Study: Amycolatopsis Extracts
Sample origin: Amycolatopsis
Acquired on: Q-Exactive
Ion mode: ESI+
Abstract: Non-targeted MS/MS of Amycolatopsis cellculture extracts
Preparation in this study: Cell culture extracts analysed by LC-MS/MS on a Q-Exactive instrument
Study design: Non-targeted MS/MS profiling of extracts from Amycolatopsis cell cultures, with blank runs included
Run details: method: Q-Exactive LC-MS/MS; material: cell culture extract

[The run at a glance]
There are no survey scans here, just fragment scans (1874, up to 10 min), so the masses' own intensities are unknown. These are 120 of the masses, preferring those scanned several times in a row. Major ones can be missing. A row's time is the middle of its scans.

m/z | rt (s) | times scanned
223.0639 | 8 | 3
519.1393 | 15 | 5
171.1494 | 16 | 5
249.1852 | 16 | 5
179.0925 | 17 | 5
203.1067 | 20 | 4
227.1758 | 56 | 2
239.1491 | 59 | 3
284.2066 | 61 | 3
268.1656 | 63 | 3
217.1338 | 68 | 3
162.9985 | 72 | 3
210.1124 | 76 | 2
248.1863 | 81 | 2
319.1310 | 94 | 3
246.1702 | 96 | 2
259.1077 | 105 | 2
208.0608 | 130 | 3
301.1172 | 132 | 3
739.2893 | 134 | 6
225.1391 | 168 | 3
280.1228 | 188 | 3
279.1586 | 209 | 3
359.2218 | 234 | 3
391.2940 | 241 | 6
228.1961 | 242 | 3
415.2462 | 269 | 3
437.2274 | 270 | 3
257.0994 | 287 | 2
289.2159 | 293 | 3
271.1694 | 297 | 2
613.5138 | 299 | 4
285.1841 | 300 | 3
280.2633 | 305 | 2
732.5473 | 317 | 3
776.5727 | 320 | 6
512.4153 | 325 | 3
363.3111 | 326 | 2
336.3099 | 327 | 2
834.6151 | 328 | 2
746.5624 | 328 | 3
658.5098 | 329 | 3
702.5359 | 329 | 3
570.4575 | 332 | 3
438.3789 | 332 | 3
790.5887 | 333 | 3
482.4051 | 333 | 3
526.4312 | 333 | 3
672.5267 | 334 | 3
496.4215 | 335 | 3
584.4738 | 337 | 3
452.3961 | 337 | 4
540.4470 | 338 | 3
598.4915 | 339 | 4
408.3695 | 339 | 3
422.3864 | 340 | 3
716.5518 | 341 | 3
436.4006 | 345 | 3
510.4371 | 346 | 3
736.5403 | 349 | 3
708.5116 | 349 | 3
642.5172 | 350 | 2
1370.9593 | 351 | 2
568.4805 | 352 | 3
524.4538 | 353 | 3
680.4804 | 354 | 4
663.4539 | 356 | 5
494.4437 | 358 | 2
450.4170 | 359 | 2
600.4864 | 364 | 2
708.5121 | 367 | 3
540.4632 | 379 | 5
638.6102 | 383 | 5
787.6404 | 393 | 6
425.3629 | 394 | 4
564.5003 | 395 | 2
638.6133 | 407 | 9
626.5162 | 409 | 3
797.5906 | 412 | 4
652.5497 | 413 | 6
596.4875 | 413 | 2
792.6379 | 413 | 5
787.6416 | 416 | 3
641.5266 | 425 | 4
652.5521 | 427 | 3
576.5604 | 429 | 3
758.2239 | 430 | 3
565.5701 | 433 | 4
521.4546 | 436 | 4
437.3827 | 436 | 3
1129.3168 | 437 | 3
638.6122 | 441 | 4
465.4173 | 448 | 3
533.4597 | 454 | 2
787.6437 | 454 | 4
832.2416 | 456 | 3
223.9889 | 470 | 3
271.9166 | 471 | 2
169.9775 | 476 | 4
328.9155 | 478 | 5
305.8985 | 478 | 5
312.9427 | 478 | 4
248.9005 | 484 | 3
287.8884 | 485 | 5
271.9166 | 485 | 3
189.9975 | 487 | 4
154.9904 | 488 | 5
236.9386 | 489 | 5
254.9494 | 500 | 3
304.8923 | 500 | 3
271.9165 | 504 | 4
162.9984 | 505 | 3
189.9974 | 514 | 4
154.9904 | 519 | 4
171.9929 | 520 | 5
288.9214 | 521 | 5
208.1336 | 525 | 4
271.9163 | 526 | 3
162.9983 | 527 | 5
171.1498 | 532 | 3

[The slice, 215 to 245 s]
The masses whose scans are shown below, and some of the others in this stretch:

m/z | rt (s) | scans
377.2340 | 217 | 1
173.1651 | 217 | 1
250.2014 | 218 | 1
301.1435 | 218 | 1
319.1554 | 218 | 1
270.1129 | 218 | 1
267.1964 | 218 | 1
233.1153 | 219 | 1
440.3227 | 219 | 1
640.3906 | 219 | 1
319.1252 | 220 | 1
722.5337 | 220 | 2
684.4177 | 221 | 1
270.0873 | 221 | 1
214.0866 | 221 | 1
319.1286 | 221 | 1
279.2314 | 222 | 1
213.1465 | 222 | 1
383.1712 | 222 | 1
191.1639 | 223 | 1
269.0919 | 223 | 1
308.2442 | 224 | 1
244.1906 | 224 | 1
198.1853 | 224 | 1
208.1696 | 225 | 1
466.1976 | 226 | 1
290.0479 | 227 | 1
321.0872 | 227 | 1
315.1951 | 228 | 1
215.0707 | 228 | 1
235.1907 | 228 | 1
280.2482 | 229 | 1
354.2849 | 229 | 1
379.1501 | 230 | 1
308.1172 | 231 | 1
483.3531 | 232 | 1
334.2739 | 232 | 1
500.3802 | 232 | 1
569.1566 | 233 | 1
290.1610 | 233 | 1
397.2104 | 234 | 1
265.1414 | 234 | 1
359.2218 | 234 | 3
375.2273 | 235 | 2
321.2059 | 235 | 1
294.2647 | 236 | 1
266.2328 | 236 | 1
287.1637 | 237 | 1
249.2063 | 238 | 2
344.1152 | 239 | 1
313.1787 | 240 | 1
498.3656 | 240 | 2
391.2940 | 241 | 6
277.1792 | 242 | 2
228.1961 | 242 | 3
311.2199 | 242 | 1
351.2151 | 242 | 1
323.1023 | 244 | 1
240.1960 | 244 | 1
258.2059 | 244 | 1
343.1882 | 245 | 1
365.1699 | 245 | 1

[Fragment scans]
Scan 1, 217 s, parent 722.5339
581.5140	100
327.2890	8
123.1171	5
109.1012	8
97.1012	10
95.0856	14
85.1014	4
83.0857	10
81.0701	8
Precursor loses C2H8NO4P to 581.5140. Peaks explained: 581.5140 C36H69O5+, 109.1012 C8H13+, 97.1012 C7H13+, 95.0856 C7H11+, 83.0857 C6H11+, 81.0701 C6H9+. Best ion formula, uncertain: C38H77NO9P+. Estimated probability 0.65.

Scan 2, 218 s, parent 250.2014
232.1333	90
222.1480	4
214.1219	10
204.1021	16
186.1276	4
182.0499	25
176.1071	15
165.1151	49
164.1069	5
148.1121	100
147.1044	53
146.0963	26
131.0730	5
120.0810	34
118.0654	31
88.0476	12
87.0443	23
No annotation.

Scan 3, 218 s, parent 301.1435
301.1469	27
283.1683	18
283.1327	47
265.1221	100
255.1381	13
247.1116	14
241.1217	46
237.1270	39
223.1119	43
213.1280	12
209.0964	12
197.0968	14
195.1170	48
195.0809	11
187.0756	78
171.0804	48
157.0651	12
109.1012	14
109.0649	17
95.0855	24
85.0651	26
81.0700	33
Fragments: 283.1327 C18H19O3+, 265.1221 C18H17O2+, 241.1217 C16H17O2+, 195.1170 C15H15+, 187.0756 C12H11O2+, 171.0804 C12H11O+. Ion formula C18H21O4+; adduct and structure open. Estimated probability 1.00.

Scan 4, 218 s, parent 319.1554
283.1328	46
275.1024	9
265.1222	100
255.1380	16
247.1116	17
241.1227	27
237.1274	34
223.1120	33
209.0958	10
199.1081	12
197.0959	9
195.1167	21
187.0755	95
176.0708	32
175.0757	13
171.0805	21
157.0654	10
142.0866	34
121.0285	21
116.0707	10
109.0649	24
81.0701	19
Peaks explained: 283.1328 C18H19O3+, 265.1222 C18H17O2+, 237.1274 C17H17O+, 187.0755 C12H11O2+. Best ion formula, uncertain: C18H23O5+. Estimated probability 0.67.

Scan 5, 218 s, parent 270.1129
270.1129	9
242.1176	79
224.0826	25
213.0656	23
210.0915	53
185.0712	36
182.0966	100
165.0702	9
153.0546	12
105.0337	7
Fragments: 242.1176 C15H16NO2+, 210.0915 C14H12NO+, 182.0966 C13H12N+, 165.0702 C13H9+, 153.0546 C8H9O3+, 105.0337 C7H5O+. Likely formula C16H15NO3 ([M+H]+, ion C16H16NO3+). Estimated probability 0.94.

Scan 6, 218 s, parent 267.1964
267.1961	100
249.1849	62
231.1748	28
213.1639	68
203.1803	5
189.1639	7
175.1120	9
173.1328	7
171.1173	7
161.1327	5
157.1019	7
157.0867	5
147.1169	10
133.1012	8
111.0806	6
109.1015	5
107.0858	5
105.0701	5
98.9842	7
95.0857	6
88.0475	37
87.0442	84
Fragment formulas: 249.1849 C16H25O2+, 231.1748 C16H23O+, 213.1639 C16H21+, 87.0442 C4H7O2+. Ion formula C16H27O3+; adduct and structure open. Estimated probability 1.00.

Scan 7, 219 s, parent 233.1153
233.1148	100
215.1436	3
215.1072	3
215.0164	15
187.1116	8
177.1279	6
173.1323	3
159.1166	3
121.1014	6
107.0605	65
Best ion formula, uncertain: C10H13N6O+. Possibly formed in the source. Estimated probability 0.82.

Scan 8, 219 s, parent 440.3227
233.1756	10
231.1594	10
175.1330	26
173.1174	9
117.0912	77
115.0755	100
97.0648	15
Fragments: 175.1330 C9H19O3+, 117.0912 C6H13O2+, 115.0755 C6H11O2+. Likely formula C21H42O8 ([M+NH4]+, ion C21H46NO8+). Estimated probability 0.98.
Structure candidates for C21H42O8 [M+NH4]+, most likely first: 13% CC(O)COC(C)COC(C)COC(C)COC(C)COC(C)COCC1CO1 (in silico); 87% something else

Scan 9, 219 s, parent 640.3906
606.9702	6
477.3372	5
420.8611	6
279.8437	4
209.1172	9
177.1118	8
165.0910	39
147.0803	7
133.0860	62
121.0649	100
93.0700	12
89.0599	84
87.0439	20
Peaks explained: 133.0860 C6H13O3+, 121.0649 C8H9O+, 89.0599 C4H9O2+. Likely OCCOCCOCCOCCOCCOCCOCCOCCOCCOCCOCCOCCOc1ccccc1 (C30H54O13, [M+NH4]+). Estimated probability 0.74.
Structure candidates for C30H54O13 [M+NH4]+, most likely first: 74% OCCOCCOCCOCCOCCOCCOCCOCCOCCOCCOCCOCCOc1ccccc1; 26% something else

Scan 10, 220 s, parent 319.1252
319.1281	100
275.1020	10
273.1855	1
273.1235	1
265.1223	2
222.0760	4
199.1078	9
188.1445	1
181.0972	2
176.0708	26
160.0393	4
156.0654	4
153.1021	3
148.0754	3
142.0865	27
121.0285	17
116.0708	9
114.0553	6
By mass alone: 142.0865 C7H12NO2+, 116.0708 C5H10NO2+, 114.0553 C5H8NO2+.

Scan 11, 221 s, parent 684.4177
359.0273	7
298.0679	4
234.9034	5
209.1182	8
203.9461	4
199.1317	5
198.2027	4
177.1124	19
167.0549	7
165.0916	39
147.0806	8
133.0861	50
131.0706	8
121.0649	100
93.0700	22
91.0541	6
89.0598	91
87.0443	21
Tentatively OCCOCCOCCOCCOCCOCCOCCOCCOCCOCCOCCOCCOCCOc1ccccc1 (C32H58O14, [M+NH4]+). Estimated probability 0.60. Likely class: Phenol ethers.
Structure candidates for C32H58O14 [M+NH4]+, most likely first: 60% OCCOCCOCCOCCOCCOCCOCCOCCOCCOCCOCCOCCOCCOc1ccccc1; 40% something else

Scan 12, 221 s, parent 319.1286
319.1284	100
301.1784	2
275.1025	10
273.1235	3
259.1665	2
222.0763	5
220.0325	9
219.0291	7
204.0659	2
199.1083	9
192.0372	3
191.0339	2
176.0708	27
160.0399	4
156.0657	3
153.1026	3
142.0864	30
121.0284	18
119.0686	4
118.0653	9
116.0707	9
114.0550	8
Peaks explained: 176.0708 C10H10NO2+, 142.0864 C7H12NO2+. Likely formula C16H18N2O5 ([M+H]+, ion C16H19N2O5+). Estimated probability 0.83.
Structure candidates for C16H18N2O5 [M+H]+, most likely first: 16% CC1OC(c2ccccc2O)=NC1C(=O)N1CCCC1C(=O)O (in silico); 84% something else

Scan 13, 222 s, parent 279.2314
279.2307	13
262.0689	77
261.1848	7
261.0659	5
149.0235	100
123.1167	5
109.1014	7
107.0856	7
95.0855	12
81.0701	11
Assigned ions: 109.1014 C8H13+, 107.0856 C8H11+, 95.0855 C7H11+, 81.0701 C6H9+. Best ion formula, uncertain: C18H31O2+. Some main peaks are unassigned, so the spectrum may be mixed.

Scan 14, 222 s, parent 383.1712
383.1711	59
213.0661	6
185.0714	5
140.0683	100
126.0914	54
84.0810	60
Peaks explained: 213.0661 C12H9N2O2+, 185.0714 C11H9N2O+, 126.0914 C7H12NO+, 84.0810 C5H10N+. Likely formula C20H22N4O4 ([M+H]+, ion C20H23N4O4+). Estimated probability 0.96.

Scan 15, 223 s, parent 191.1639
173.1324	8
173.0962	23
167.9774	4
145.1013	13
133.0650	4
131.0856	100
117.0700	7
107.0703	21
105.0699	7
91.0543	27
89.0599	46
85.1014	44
Assigned ions: 107.0703 C4H11O3+, 89.0599 C4H9O2+, 85.1014 C6H13+. Likely formula C10H22O3 ([M+H]+, ion C10H23O3+).

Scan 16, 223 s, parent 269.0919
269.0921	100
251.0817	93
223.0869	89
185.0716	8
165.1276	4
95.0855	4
Precursor loses H2O to 251.0817, CH2O2 to 223.0869. Assigned product ions: 251.0817 C15H11N2O2+, 223.0869 C14H11N2O+, 185.0716 C11H9N2O+. Tentatively 4-oxo-4-(9H-pyrido[3,4-b]indol-1-yl)butanoic acid, O=C(O)CCC(=O)c1nccc2c1[nH]c1ccccc12 (C15H12N2O3, [M+H]+). Estimated probability 0.53.
Structure candidates for C15H12N2O3 [M+H]+, most likely first: 53% 4-oxo-4-(9H-pyrido[3,4-b]indol-1-yl)butanoic acid, O=C(O)CCC(=O)c1nccc2c1[nH]c1ccccc12; 47% something else

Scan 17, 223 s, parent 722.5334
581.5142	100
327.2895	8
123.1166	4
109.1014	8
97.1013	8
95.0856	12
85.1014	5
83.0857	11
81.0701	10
Precursor loses C2H8NO4P to 581.5142. Fragment formulas: 581.5142 C36H69O5+, 95.0856 C7H11+. Best ion formula, uncertain: C38H77NO9P+. Estimated probability 0.65.

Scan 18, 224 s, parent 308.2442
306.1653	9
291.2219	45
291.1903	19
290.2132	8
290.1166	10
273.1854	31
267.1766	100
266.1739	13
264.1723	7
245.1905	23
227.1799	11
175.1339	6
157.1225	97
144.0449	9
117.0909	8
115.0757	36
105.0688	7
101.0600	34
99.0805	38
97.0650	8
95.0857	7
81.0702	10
By mass alone: 101.0600 C5H9O2+, 97.0650 C6H9O+, 95.0857 C7H11+, 81.0702 C6H9+.

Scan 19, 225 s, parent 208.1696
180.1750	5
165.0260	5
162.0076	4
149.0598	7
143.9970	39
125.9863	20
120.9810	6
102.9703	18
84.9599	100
Ion formula C13H22NO+; adduct and structure open. This ion alone may not settle the call. Some main peaks are unassigned, so the spectrum may be mixed.

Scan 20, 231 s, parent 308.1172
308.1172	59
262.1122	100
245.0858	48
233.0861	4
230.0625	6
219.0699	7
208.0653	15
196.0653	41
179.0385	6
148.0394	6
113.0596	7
Precursor loses CH2O2 to 262.1122. Fragments: 262.1122 C12H16N5S+, 245.0858 C12H13N4S+. Likely formula C13H17N5O2S ([M+H]+, ion C13H18N5O2S+). Estimated probability 0.80.

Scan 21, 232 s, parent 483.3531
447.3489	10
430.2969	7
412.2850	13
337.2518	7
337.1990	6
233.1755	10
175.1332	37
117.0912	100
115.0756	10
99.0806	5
Assigned ions: 233.1755 C12H25O4+, 175.1332 C9H19O3+, 117.0912 C6H13O2+, 115.0756 C6H11O2+, 99.0806 C6H11O+. Tentatively PPG (8), CC(O)COC(C)COC(C)COC(C)COC(C)COC(C)COC(C)COC(C)CO (C24H50O9, [M+H]+). Estimated probability 0.61. Likely class: Organooxygen compounds.
Structure candidates for C24H50O9 [M+H]+, most likely first: 61% PPG (8), CC(O)COC(C)COC(C)COC(C)COC(C)COC(C)COC(C)COC(C)CO; 6% CC(O)COC(C)COC(C)COC(C)COCC(C)OCC(C)OCC(C)OCC(C)O; 6% OCCCOCCCOCCCOCCCOCCCOCCCOCCCOCCCO; 27% something else

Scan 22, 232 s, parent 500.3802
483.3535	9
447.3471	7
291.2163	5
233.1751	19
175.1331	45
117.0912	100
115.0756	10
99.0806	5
Comes out with scan 21, and together they fit one molecule, C24H50O9, as [M+H]+ there and [M+NH4]+ here. Fragments: 175.1331 C9H19O3+, 117.0912 C6H13O2+. Likely PPG (8), CC(O)COC(C)COC(C)COC(C)COC(C)COC(C)COC(C)COC(C)CO (C24H50O9, [M+NH4]+). Estimated probability 0.77.
Structure candidates for C24H50O9 [M+NH4]+, most likely first: 77% PPG (8), CC(O)COC(C)COC(C)COC(C)COC(C)COC(C)COC(C)COC(C)CO; 5% OCCCOCCCOCCCOCCCOCCCOCCCOCCCOCCCO; 4% CC(O)COC(C)COC(C)COC(C)COCC(C)OCC(C)OCC(C)OCC(C)O; 14% something else

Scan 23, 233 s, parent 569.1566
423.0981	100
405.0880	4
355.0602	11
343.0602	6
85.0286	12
Precursor loses C6H10O4 to 423.0981. By mass alone: 85.0286 C4H5O2+. Tentative formulas, best first: C31H25N2O9+, score 0.16.

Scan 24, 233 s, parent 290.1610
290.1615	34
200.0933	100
Best ion formula, uncertain: C14H20N5O2+. Estimated probability 0.53.

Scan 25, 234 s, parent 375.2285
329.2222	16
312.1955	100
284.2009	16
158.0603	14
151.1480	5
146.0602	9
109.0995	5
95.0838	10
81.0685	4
Precursor loses CH2O2 to 329.2222. Assigned ions: 329.2222 C20H29N2O2+, 312.1955 C20H26NO2+, 284.2009 C19H26NO+, 158.0603 C10H8NO+. Likely formula C21H30N2O4 ([M+H]+, ion C21H31N2O4+). Estimated probability 0.79.

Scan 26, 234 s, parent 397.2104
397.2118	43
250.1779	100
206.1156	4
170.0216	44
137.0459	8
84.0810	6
Elutes with scan 25, and together they fit one molecule, C21H30N2O4, as [M+H]+ there and [M+Na]+ here. So this ion is probably C21H30N2NaO4+.

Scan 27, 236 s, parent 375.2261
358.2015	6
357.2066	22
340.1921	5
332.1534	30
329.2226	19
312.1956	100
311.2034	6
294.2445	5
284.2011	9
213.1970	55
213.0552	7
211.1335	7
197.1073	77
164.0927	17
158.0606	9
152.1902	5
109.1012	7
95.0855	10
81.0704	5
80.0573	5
Likely formula C21H30N2O4 ([M+H]+, ion C21H31N2O4+). This scan alone may not settle the call. Estimated probability 0.72.

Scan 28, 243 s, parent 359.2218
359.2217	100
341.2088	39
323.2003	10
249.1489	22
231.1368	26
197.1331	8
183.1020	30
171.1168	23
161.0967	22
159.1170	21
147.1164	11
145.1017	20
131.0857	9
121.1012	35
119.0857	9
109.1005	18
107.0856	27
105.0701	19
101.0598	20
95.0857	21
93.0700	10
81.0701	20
Precursor loses 2 H2O to 323.2003. Assigned product ions: 183.1020 C10H15O3+, 121.1012 C9H13+. Likely formula C22H30O4 ([M+H]+, ion C22H31O4+). Estimated probability 0.70.
Structure candidates for C22H30O4 [M+H]+, most likely first: 46% Canrenoic acid, CC12CCC(=O)C=C1C=CC1C2CCC2(C)C1CCC2(O)CCC(=O)O; 54% something else

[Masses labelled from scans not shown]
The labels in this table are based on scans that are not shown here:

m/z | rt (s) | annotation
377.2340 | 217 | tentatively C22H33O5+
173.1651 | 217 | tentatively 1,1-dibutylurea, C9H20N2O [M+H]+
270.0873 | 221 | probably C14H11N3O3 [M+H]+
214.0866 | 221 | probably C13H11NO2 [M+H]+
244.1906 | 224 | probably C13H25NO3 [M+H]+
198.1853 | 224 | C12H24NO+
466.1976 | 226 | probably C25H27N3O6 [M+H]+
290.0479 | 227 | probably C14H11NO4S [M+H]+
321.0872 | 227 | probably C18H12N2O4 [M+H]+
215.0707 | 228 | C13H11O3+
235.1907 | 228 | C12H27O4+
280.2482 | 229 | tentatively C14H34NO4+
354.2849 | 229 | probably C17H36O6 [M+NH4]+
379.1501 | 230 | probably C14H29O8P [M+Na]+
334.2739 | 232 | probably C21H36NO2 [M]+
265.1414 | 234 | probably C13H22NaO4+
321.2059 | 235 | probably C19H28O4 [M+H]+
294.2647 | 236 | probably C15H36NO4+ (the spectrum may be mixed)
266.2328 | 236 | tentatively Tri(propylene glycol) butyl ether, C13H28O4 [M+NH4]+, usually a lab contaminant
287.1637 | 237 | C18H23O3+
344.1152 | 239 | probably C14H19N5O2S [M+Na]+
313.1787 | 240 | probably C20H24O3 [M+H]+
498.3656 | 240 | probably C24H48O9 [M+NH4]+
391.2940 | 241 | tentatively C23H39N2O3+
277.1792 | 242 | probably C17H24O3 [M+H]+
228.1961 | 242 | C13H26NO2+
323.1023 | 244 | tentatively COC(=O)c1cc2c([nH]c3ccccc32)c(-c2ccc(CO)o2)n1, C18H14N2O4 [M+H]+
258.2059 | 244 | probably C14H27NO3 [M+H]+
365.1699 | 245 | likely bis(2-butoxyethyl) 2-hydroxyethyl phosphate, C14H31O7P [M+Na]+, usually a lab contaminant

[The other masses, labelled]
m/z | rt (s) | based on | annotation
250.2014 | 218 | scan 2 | unassigned
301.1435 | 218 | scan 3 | C18H21O4+
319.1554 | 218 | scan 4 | tentatively C18H23O5+
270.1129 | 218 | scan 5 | probably C16H15NO3 [M+H]+
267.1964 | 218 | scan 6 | C16H27O3+
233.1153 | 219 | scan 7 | tentatively C10H13N6O+
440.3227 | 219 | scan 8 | probably C21H42O8 [M+NH4]+
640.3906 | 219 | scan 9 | likely OCCOCCOCCOCCOCCOCCOCCOCCOCCOCCOCCOCCOc1ccccc1, C30H54O13 [M+NH4]+, usually a lab contaminant
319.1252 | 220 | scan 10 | unassigned
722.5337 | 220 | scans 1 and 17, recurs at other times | tentatively C38H77NO9P+ (perhaps background, or a peak's tail)
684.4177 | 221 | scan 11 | tentatively OCCOCCOCCOCCOCCOCCOCCOCCOCCOCCOCCOCCOCCOc1ccccc1, C32H58O14 [M+NH4]+, usually a lab contaminant
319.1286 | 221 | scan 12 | probably C16H18N2O5 [M+H]+
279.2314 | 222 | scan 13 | tentatively C18H31O2+ (the spectrum may be mixed)
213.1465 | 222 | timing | probably [M+Na]+ of the molecule that gives 191.1639 (C10H22O3)
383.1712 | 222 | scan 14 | probably C20H22N4O4 [M+H]+
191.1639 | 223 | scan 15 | probably C10H22O3 [M+H]+
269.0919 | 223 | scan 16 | tentatively 4-oxo-4-(9H-pyrido[3,4-b]indol-1-yl)butanoic acid, C15H12N2O3 [M+H]+
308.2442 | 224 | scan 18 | unassigned
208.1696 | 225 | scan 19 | probably C13H22NO+ (the spectrum may be mixed)
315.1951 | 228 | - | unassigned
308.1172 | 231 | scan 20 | probably C13H17N5O2S [M+H]+
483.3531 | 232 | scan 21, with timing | probably [M+H]+ of the molecule that gives 500.3802 (likely PPG (8)), usually a lab contaminant
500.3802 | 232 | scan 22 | likely PPG (8), C24H50O9 [M+NH4]+, usually a lab contaminant
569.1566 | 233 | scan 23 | unassigned
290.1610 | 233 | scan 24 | tentatively C14H20N5O2+
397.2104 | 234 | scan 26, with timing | probably [M+Na]+ of the molecule that gives 375.2273 (C21H30N2O4)
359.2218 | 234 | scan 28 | probably C22H30O4 [M+H]+
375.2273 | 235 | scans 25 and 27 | probably C21H30N2O4 [M+H]+
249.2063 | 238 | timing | probably [M+H]+ of the molecule that gives 266.2328 (tentatively Tri(propylene glycol) butyl ether), usually a lab contaminant
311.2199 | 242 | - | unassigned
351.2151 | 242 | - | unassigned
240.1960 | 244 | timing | probably [M+H-H2O]+ of the molecule that gives 258.2059 (C14H27NO3)
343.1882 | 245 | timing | probably [M+H]+ of the molecule that gives 365.1699 (likely bis(2-butoxyethyl) 2-hydroxyethyl phosphate), usually a lab contaminant

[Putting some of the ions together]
- At 223 s, 2 masses probably come from one molecule, C10H22O3: 191.1639 [M+H]+ and 213.1465 [M+Na]+.
- At 232 s, 2 masses probably come from one molecule, likely PPG (8) (C24H50O9), usually a lab contaminant: 500.3802 [M+NH4]+ and 483.3531 [M+H]+.
- At 235 s, 2 masses probably come from one molecule, C21H30N2O4: 375.2273 [M+H]+ and 397.2104 [M+Na]+.
- At 236 s, 2 masses probably come from one molecule, tentatively Tri(propylene glycol) butyl ether (C13H28O4), usually a lab contaminant: 266.2328 [M+NH4]+ and 249.2063 [M+H]+.
- At 244 s, 2 masses probably come from one molecule, C14H27NO3: 258.2059 [M+H]+ and 240.1960 [M+H-H2O]+.
- At 245 s, 2 masses probably come from one molecule, likely bis(2-butoxyethyl) 2-hydroxyethyl phosphate (C14H31O7P), usually a lab contaminant: 365.1699 [M+Na]+ and 343.1882 [M+H]+.